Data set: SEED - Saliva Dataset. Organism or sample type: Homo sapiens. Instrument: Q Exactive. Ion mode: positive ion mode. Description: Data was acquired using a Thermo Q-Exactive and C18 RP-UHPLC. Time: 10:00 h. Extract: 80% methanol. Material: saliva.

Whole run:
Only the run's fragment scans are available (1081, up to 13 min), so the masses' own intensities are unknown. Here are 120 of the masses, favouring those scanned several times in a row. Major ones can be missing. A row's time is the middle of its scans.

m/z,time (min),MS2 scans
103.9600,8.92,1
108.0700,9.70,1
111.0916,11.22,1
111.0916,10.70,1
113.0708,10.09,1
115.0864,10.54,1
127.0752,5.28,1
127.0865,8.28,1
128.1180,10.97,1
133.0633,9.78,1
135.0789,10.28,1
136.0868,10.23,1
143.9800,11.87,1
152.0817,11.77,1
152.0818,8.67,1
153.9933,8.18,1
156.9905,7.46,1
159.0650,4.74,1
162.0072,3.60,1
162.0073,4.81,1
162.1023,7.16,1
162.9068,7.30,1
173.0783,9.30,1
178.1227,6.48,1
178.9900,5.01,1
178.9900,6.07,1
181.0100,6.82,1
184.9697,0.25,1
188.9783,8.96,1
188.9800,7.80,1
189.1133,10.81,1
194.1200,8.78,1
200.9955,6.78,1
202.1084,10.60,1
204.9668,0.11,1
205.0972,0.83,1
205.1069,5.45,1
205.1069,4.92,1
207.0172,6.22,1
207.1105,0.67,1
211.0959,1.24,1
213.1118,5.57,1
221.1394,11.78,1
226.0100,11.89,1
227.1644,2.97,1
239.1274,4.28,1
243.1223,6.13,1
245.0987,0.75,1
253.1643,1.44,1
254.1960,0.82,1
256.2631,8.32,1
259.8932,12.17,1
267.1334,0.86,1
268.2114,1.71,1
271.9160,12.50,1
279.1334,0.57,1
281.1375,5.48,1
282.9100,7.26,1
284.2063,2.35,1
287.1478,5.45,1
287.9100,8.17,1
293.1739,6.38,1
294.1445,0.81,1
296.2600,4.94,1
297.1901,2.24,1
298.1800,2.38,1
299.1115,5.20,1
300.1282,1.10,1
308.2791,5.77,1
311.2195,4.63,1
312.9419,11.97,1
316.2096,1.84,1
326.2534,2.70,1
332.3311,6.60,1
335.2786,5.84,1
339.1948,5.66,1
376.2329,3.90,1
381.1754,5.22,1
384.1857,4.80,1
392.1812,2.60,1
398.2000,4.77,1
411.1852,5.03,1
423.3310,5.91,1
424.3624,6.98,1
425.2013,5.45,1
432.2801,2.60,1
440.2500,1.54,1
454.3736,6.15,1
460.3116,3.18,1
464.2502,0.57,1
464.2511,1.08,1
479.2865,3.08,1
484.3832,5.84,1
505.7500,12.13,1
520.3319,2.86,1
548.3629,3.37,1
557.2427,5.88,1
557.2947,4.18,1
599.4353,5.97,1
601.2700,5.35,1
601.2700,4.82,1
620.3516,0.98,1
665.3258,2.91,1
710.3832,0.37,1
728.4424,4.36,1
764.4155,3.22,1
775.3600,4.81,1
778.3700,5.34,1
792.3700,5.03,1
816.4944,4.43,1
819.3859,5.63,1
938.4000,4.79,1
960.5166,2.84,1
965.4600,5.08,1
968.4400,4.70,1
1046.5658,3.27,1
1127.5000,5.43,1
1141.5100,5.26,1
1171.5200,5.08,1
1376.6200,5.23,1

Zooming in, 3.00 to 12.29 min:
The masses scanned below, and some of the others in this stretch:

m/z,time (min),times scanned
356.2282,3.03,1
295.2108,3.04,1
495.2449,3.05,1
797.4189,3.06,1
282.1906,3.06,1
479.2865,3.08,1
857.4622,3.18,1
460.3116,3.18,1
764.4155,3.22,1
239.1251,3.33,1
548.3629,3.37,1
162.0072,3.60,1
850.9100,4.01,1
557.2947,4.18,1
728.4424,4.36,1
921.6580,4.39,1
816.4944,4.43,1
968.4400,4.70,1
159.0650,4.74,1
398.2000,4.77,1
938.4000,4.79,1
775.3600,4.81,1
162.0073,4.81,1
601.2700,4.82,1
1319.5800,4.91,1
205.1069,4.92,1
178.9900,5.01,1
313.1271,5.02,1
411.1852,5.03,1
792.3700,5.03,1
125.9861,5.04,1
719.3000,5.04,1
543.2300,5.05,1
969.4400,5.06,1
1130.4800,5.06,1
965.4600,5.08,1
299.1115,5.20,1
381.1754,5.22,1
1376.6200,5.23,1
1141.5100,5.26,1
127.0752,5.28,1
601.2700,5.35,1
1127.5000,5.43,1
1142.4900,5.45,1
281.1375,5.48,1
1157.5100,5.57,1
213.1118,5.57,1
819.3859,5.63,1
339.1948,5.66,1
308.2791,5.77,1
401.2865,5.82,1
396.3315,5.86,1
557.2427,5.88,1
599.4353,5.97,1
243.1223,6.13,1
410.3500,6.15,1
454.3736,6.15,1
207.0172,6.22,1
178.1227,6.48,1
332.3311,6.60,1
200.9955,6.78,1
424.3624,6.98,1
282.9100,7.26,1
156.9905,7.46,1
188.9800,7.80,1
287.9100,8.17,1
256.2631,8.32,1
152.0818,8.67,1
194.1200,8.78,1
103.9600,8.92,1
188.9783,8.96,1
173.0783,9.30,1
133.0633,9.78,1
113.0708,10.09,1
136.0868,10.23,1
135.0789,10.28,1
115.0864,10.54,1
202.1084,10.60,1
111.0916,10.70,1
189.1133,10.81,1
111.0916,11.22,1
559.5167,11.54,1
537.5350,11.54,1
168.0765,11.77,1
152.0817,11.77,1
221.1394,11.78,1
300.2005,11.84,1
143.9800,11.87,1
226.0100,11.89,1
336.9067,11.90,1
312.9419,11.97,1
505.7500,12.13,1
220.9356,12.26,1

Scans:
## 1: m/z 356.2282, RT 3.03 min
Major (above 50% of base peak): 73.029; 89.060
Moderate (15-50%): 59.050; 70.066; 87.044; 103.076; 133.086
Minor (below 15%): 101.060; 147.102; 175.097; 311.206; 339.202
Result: Likely formula C15H30O8 ([M+NH4]+, ion C15H34NO8+).
Candidates for C15H30O8 [M+NH4]+, with the chance of each:
  COCCOCCOCCOCCOCCOCCC(=O)OC 0.08
  COCCOCCOCCOCCOCCOCCOCC=O 0.03
  not listed 0.89
Peak assignments:
  339.202 C15H31O8+ (NH3 lost)
  311.206 C14H31O7+ (CH3NO lost)
  175.097 C8H15O4+
  147.102 C7H15O3+
  133.086 C6H13O3+
  103.076 C5H11O2+
  101.060 C5H9O2+
  89.060 C4H9O2+
  87.044 C4H7O2+
  73.029 C3H5O2+
  59.050 C3H7O+

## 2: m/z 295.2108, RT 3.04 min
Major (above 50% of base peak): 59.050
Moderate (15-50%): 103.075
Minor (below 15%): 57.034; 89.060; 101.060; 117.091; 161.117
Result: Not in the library, but it fragments like PPG (5) (CC(O)COC(C)COC(C)COC(C)COC(C)CO) offset by -14.0157 = -CH2. 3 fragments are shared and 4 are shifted. Ion C14H31O6+, neutral C14H30O6. Likely change: one CH2 fewer (demethylated form or lower homolog). The formula is firmer than the structure.
Peak assignments:
  161.117 C8H17O3+
  117.091 C6H13O2+
  103.075 C5H11O2+
  101.060 C5H9O2+
  59.050 C3H7O+
  57.034 C3H5O+

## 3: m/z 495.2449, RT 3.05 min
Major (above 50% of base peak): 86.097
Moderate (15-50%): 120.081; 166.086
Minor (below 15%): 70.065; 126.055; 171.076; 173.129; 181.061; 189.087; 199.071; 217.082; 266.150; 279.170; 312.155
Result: Likely formula C23H34N4O8 ([M+H]+, ion C23H35N4O8+). Class: Polypeptides.
Candidates for C23H34N4O8 [M+H]+, with the chance of each:
  CC(C)CC(NC(=O)C(CO)NC(=O)C(N)CCC(=O)O)C(=O)NC(Cc1ccccc1)C(=O)O (in silico) 0.20
  not listed 0.80
Peak assignments:
  312.155 C14H22N3O5+
  279.170 C15H23N2O3+
  266.150 C13H20N3O3+
  217.082 C8H13N2O5+
  199.071 C8H11N2O4+
  189.087 C7H13N2O4+
  181.061 C8H9N2O3+
  173.129 C8H17N2O2+
  171.076 C7H11N2O3+
  166.086 C9H12NO2+
  126.055 C6H8NO2+
  120.081 C8H10N+
  86.097 C5H12N+
  70.065 C4H8N+

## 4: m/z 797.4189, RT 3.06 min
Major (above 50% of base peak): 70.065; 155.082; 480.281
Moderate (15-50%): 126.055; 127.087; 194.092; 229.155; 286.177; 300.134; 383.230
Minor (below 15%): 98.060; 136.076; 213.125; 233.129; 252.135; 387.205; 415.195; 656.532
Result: Likely formula C39H56N8O10 ([M+H]+, ion C39H57N8O10+). Class: Polypeptides.
Peak assignments:
  300.134 C16H18N3O3+
  252.135 C12H18N3O3+
  233.129 C13H17N2O2+
  229.155 C11H21N2O3+
  194.092 C9H12N3O2+
  155.082 C7H11N2O2+
  136.076 C8H10NO+
  127.087 C6H11N2O+
  126.055 C6H8NO2+
  98.060 C5H8NO+
  70.065 C4H8N+

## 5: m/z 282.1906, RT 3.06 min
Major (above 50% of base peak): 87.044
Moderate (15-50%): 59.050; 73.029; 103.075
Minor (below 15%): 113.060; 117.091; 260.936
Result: Likely formula C12H24O6 ([M+NH4]+, ion C12H28NO6+).
Peak assignments:
  117.091 C6H13O2+
  113.060 C6H9O2+
  103.075 C5H11O2+
  87.044 C4H7O2+
  73.029 C3H5O2+
  59.050 C3H7O+

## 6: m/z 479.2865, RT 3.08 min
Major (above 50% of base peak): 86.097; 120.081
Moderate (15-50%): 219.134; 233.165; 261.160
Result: Composition C24H39N4O6+; not identified further. Class: Polypeptides.
Peak assignments:
  261.160 C15H21N2O2+
  233.165 C14H21N2O+
  219.134 C9H19N2O4+
  120.081 C8H10N+
  86.097 C5H12N+

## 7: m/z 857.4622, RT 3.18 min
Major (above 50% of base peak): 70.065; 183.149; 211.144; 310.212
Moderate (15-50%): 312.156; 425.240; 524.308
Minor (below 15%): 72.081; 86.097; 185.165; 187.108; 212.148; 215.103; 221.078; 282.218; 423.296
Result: Likely formula C38H64N8O14 ([M+H]+, ion C38H65N8O14+).
Peak assignments:
  310.212 C16H28N3O3+
  282.218 C15H28N3O2+
  211.144 C11H19N2O2+
  187.108 C8H15N2O3+
  185.165 C10H21N2O+
  183.149 C10H19N2O+
  86.097 C5H12N+
  72.081 C4H10N+
  70.065 C4H8N+

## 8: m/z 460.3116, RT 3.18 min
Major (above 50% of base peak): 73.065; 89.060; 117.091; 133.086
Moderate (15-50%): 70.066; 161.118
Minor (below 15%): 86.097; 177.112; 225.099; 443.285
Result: Composition C20H46NO10+; not identified further. Class: Organooxygen compounds.
Peak assignments:
  443.285 C20H43O10+ (NH3 lost)
  177.112 C8H17O4+
  161.118 C8H17O3+
  133.086 C6H13O3+
  117.091 C6H13O2+
  89.060 C4H9O2+
  73.065 C4H9O+

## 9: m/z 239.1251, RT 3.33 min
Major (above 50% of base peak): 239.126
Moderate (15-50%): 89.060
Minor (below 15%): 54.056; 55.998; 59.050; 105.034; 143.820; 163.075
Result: Low-mass fragments fit 89.060 C4H9O2+, 59.050 C3H7O+.

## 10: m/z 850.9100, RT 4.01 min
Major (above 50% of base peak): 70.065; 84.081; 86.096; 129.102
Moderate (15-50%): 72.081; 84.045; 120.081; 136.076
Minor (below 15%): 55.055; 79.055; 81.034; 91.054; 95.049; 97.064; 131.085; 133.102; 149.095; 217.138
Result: Low-mass fragments fit 133.102 C10H13+, 120.081 C8H10N+, 95.049 C6H7O+, 91.054 C7H7+, 86.096 C5H12N+, 84.081 C5H10N+, 84.045 C4H6NO+, 81.034 C5H5O+, 79.055 C6H7+, 72.081 C4H10N+, 70.065 C4H8N+, 55.055 C4H7+.

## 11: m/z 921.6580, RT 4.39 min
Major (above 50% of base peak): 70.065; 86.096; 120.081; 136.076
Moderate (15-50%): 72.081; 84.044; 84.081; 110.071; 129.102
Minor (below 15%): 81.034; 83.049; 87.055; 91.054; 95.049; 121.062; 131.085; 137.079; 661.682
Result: Low-mass fragments fit 131.085 C10H11+, 129.102 C6H13N2O+, 120.081 C8H10N+, 110.071 C5H8N3+, 91.054 C7H7+, 87.055 C3H7N2O+, 86.096 C5H12N+, 84.081 C5H10N+, 84.044 C4H6NO+, 72.081 C4H10N+, 70.065 C4H8N+.

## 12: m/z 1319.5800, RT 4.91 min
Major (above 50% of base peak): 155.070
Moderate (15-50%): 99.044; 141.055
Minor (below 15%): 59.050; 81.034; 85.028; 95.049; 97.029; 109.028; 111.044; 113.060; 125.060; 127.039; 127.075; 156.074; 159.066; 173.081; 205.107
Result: Low-mass fragments fit 155.070 C8H11O3+, 127.039 C6H7O3+, 113.060 C6H9O2+, 97.029 C5H5O2+, 85.028 C4H5O2+, 81.034 C5H5O+, 59.050 C3H7O+.

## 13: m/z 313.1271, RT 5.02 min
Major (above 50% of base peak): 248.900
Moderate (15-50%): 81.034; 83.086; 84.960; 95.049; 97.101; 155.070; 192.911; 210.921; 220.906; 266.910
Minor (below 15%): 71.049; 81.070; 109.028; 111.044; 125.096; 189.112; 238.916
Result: Low-mass fragments fit 111.044 C6H7O2+, 97.101 C7H13+, 83.086 C6H11+, 81.070 C6H9+, 81.034 C5H5O+, 71.049 C4H7O+.

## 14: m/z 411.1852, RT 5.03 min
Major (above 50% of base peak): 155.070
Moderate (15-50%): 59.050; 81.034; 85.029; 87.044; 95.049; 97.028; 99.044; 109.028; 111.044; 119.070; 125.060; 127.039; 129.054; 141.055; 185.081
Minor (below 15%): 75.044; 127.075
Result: Tentative composition C17H31O11+.
Peak assignments:
  185.081 C9H13O4+
  155.070 C8H11O3+
  141.055 C7H9O3+
  129.054 C6H9O3+
  127.075 C7H11O2+
  127.039 C6H7O3+
  125.060 C7H9O2+
  119.070 C5H11O3+
  111.044 C6H7O2+
  109.028 C6H5O2+
  99.044 C5H7O2+
  97.028 C5H5O2+
  95.049 C6H7O+
  87.044 C4H7O2+
  85.029 C4H5O2+
  81.034 C5H5O+
  75.044 C3H7O2+
  59.050 C3H7O+

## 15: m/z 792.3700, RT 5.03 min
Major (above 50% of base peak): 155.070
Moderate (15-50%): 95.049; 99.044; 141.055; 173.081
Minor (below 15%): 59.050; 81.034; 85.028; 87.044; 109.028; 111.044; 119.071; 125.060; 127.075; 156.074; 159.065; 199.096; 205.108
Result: Low-mass fragments fit 85.028 C4H5O2+, 81.034 C5H5O+.

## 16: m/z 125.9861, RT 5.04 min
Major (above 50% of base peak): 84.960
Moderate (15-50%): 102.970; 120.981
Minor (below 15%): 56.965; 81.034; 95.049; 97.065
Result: Likely calcium adduct ion: CaC3H4NO2+.

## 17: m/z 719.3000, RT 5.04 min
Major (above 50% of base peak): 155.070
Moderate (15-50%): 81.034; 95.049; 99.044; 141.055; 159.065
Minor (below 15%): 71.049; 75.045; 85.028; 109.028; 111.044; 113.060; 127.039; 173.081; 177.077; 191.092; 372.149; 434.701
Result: Low-mass fragments fit 141.055 C7H9O3+, 111.044 C6H7O2+, 85.028 C4H5O2+, 81.034 C5H5O+, 75.045 C3H7O2+, 71.049 C4H7O+. Candidate ion formulas, none certain: C47H43O7+, score 0.08.

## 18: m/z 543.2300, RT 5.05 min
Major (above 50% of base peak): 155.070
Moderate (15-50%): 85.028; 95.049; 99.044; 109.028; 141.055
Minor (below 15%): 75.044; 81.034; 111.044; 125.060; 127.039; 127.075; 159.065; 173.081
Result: Low-mass fragments fit 155.070 C8H11O3+, 127.039 C6H7O3+, 99.044 C5H7O2+, 85.028 C4H5O2+, 81.034 C5H5O+, 75.044 C3H7O2+.

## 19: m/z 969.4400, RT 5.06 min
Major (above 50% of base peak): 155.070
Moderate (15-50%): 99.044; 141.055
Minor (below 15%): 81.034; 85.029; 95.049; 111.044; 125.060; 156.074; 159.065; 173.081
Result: Low-mass fragments fit 125.060 C7H9O2+, 99.044 C5H7O2+, 85.029 C4H5O2+, 81.034 C5H5O+.

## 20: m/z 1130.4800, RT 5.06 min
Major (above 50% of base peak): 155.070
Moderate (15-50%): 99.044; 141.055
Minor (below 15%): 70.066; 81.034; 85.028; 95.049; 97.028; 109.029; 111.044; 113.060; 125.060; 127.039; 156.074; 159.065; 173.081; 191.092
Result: Low-mass fragments fit 113.060 C6H9O2+, 111.044 C6H7O2+, 109.029 C6H5O2+, 85.028 C4H5O2+, 81.034 C5H5O+, 70.066 C4H8N+.

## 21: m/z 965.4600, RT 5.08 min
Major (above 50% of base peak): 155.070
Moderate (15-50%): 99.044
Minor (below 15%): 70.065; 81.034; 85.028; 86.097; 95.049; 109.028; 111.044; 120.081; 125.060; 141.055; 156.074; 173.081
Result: Low-mass fragments fit 141.055 C7H9O3+, 125.060 C7H9O2+, 120.081 C8H10N+, 99.044 C5H7O2+, 86.097 C5H12N+, 85.028 C4H5O2+, 81.034 C5H5O+, 70.065 C4H8N+.

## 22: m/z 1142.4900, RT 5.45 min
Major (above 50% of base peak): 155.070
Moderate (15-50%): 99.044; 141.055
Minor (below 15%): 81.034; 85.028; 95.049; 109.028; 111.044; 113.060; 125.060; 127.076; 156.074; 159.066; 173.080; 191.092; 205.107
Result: Low-mass fragments fit 127.076 C7H11O2+, 125.060 C7H9O2+, 85.028 C4H5O2+, 81.034 C5H5O+.

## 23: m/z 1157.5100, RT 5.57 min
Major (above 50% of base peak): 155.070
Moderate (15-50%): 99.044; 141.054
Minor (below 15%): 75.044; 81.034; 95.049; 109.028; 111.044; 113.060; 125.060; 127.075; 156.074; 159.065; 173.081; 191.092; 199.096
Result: Low-mass fragments fit 111.044 C6H7O2+, 95.049 C6H7O+, 81.034 C5H5O+.

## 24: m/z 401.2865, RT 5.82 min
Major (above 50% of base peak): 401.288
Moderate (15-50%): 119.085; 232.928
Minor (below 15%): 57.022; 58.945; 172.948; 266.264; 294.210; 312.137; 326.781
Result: Composition C20H42NaO6+; not identified further. This ion alone may not settle the call.

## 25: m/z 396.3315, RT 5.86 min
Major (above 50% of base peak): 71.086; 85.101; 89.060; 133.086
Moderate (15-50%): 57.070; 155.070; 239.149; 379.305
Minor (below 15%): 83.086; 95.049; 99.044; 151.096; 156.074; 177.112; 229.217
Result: Tentatively 2-[2-[2-[2-(2-decoxyethoxy)ethoxy]ethoxy]ethoxy]ethanol, CCCCCCCCCCOCCOCCOCCOCCOCCO or a related isomer (C20H42O6, [M+NH4]+). Class: Organooxygen compounds.
Peak assignments:
  379.305 C20H43O6+ (NH3 lost)
  239.149 C10H23O6+
  177.112 C8H17O4+
  155.070 C8H11O3+
  151.096 C6H15O4+
  133.086 C6H13O3+
  99.044 C5H7O2+
  95.049 C6H7O+
  89.060 C4H9O2+
  85.101 C6H13+
  83.086 C6H11+
  71.086 C5H11+
  57.070 C4H9+

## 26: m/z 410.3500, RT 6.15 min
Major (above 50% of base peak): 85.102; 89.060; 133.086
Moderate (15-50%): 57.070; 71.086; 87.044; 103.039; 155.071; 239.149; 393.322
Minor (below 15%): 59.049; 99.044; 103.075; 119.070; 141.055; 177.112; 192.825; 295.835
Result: Tentatively 2-[2-[2-[2-(2-undecoxyethoxy)ethoxy]ethoxy]ethoxy]ethanol, CCCCCCCCCCCOCCOCCOCCOCCOCCO or a related isomer (C21H44O6, [M+NH4]+). Class: Organooxygen compounds.
Peak assignments:
  393.322 C21H45O6+ (NH3 lost)
  239.149 C10H23O6+
  155.071 C8H11O3+
  141.055 C7H9O3+
  119.070 C5H11O3+
  103.075 C5H11O2+
  103.039 C4H7O3+
  99.044 C5H7O2+
  87.044 C4H7O2+
  85.102 C6H13+
  71.086 C5H11+
  59.049 C3H7O+
  57.070 C4H9+

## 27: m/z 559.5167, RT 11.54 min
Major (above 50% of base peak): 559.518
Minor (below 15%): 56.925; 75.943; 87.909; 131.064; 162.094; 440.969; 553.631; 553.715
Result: Composition C34H68N2NaO2+; not identified further. This ion alone may not settle the call.

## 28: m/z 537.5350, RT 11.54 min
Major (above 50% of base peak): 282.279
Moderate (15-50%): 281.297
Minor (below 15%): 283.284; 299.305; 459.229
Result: Tentatively N-[2-(hexadecanoylamino)ethyl]hexadecanamide, CCCCCCCCCCCCCCCC(=O)NCCNC(=O)CCCCCCCCCCCCCCC or a related isomer (C34H68N2O2, [M+H]+). Class: Fatty Acyls.
Peak assignments:
  299.305 C18H39N2O+
  282.279 C18H36NO+
  281.297 C18H37N2+

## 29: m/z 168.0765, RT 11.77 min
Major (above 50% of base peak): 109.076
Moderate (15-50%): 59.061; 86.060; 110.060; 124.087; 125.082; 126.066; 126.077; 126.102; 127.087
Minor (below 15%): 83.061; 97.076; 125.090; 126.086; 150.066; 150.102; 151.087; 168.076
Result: Likely formula C7H9N3O2 ([M+H]+, ion C7H10N3O2+).
Peak assignments:
  168.076 precursor
  150.066 C7H8N3O+ (H2O lost)
  126.066 C5H8N3O+ (C2H2O lost)
  124.087 C6H10N3+ (CO2 lost)
  110.060 C6H8NO+ (CH2N2O lost)
  109.076 C6H9N2+ (CHNO2 lost)
  97.076 C5H9N2+ (C2HNO2 lost)
  86.060 C4H8NO+ (C3H2N2O lost)
  83.061 C4H7N2+ (C3H3NO2 lost)
  59.061 C2H7N2+

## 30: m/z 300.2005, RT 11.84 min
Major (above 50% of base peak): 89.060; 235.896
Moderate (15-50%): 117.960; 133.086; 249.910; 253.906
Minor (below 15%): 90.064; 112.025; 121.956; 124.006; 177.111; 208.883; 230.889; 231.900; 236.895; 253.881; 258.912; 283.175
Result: Tentative composition C12H30NO7+. This scan alone may not settle the call. Some main peaks are unassigned, so the spectrum may be mixed.

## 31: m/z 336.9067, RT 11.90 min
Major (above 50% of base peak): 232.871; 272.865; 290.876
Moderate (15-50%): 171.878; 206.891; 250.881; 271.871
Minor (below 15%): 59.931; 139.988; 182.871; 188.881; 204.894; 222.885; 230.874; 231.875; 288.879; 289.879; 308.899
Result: Reads as inorganic or metal-containing ion.

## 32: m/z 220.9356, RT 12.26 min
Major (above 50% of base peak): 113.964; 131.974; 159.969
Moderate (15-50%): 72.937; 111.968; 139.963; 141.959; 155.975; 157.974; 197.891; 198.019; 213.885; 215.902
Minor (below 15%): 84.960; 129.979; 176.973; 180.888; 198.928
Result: Reads as inorganic or metal-containing ion.

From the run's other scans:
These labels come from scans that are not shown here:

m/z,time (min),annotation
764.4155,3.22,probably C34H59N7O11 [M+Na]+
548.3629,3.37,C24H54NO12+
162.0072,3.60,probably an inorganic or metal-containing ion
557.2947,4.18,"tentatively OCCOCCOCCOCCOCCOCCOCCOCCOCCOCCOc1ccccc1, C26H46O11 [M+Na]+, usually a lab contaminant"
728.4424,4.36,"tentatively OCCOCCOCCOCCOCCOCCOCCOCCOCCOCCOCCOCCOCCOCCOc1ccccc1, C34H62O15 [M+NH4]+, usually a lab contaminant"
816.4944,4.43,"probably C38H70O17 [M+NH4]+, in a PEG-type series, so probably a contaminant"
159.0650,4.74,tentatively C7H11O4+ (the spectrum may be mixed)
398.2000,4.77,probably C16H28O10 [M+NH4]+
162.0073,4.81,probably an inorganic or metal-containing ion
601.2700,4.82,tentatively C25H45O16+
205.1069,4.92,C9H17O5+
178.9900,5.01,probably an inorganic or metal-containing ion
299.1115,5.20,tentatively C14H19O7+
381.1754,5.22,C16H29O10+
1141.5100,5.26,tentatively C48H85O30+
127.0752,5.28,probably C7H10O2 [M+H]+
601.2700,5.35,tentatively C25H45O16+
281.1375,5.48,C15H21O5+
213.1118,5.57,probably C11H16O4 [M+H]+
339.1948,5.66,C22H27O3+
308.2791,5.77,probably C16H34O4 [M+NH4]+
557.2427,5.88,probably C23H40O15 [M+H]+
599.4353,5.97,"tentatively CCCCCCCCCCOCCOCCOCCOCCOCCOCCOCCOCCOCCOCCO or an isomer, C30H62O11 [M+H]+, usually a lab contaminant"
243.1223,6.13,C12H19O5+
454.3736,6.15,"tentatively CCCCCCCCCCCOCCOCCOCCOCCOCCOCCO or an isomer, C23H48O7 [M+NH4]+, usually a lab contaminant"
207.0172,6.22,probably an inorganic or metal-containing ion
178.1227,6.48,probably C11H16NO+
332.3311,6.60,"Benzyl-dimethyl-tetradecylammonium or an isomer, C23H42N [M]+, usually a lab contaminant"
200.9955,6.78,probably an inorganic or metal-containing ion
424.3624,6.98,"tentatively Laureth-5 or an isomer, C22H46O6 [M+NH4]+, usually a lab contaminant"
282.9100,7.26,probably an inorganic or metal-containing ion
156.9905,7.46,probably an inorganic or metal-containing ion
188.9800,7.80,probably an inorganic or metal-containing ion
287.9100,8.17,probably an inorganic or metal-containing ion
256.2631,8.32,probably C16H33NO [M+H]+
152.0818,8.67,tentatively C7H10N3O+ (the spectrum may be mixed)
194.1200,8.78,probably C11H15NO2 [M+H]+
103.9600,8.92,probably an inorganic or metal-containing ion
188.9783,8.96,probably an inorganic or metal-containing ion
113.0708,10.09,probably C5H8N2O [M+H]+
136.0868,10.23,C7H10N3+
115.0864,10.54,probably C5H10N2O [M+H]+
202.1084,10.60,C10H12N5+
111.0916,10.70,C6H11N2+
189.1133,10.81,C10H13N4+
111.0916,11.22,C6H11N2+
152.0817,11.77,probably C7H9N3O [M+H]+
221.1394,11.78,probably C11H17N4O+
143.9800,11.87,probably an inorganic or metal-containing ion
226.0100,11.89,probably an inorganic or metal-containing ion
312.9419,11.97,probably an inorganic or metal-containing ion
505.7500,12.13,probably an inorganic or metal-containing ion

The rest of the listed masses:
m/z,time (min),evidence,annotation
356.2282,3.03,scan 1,probably C15H30O8 [M+NH4]+
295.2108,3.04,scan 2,C14H31O6+
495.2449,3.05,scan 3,probably C23H34N4O8 [M+H]+
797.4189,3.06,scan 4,probably C39H56N8O10 [M+H]+
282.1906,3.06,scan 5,probably C12H24O6 [M+NH4]+
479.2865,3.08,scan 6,C24H39N4O6+
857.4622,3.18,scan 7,probably C38H64N8O14 [M+H]+
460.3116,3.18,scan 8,C20H46NO10+
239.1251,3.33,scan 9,unassigned
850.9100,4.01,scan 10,unassigned
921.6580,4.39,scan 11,unassigned
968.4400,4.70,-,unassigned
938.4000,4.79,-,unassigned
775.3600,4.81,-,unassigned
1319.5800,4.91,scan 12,unassigned
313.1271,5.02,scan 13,unassigned
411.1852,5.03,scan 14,tentatively C17H31O11+
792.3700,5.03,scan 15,unassigned
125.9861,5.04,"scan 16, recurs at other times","probably a calcium adduct ion (perhaps background, or a peak's tail)"
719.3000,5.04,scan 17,unassigned
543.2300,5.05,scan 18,unassigned
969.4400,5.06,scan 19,unassigned
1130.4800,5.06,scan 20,unassigned
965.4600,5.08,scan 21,unassigned
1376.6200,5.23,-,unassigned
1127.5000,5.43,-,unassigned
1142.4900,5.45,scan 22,unassigned
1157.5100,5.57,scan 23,unassigned
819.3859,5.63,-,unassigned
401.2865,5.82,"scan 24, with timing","probably [M+Na]+ of the molecule that gives 396.3315 (C20H42O6), usually a lab contaminant"
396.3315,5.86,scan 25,"tentatively 2-[2-[2-[2-(2-decoxyethoxy)ethoxy]ethoxy]ethoxy]ethanol or an isomer, C20H42O6 [M+NH4]+, usually a lab contaminant"
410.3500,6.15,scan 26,"tentatively 2-[2-[2-[2-(2-undecoxyethoxy)ethoxy]ethoxy]ethoxy]ethanol or an isomer, C21H44O6 [M+NH4]+, usually a lab contaminant"
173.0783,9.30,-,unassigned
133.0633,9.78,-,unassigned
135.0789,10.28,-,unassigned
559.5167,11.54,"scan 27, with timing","probably [M+Na]+ of the molecule that gives 537.5350 (tentatively N-[2-(hexadecanoylamino)ethyl]hexadecanamide or an isomer), usually a lab contaminant"
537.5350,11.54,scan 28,"tentatively N-[2-(hexadecanoylamino)ethyl]hexadecanamide or an isomer, C34H68N2O2 [M+H]+, usually a lab contaminant"
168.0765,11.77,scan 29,probably C7H9N3O2 [M+H]+
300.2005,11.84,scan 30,tentatively C12H30NO7+ (the spectrum may be mixed)
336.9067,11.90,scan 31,probably an inorganic or metal-containing ion
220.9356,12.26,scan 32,probably an inorganic or metal-containing ion

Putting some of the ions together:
- At 5.86 min, 2 masses probably come from one molecule, tentatively 2-[2-[2-[2-(2-decoxyethoxy)ethoxy]ethoxy]ethoxy]ethanol or an isomer (C20H42O6), usually a lab contaminant: 396.3315 [M+NH4]+ and 401.2865 [M+Na]+.
- At 11.54 min, 2 masses probably come from one molecule, tentatively N-[2-(hexadecanoylamino)ethyl]hexadecanamide or an isomer (C34H68N2O2), usually a lab contaminant: 537.5350 [M+H]+ and 559.5167 [M+Na]+.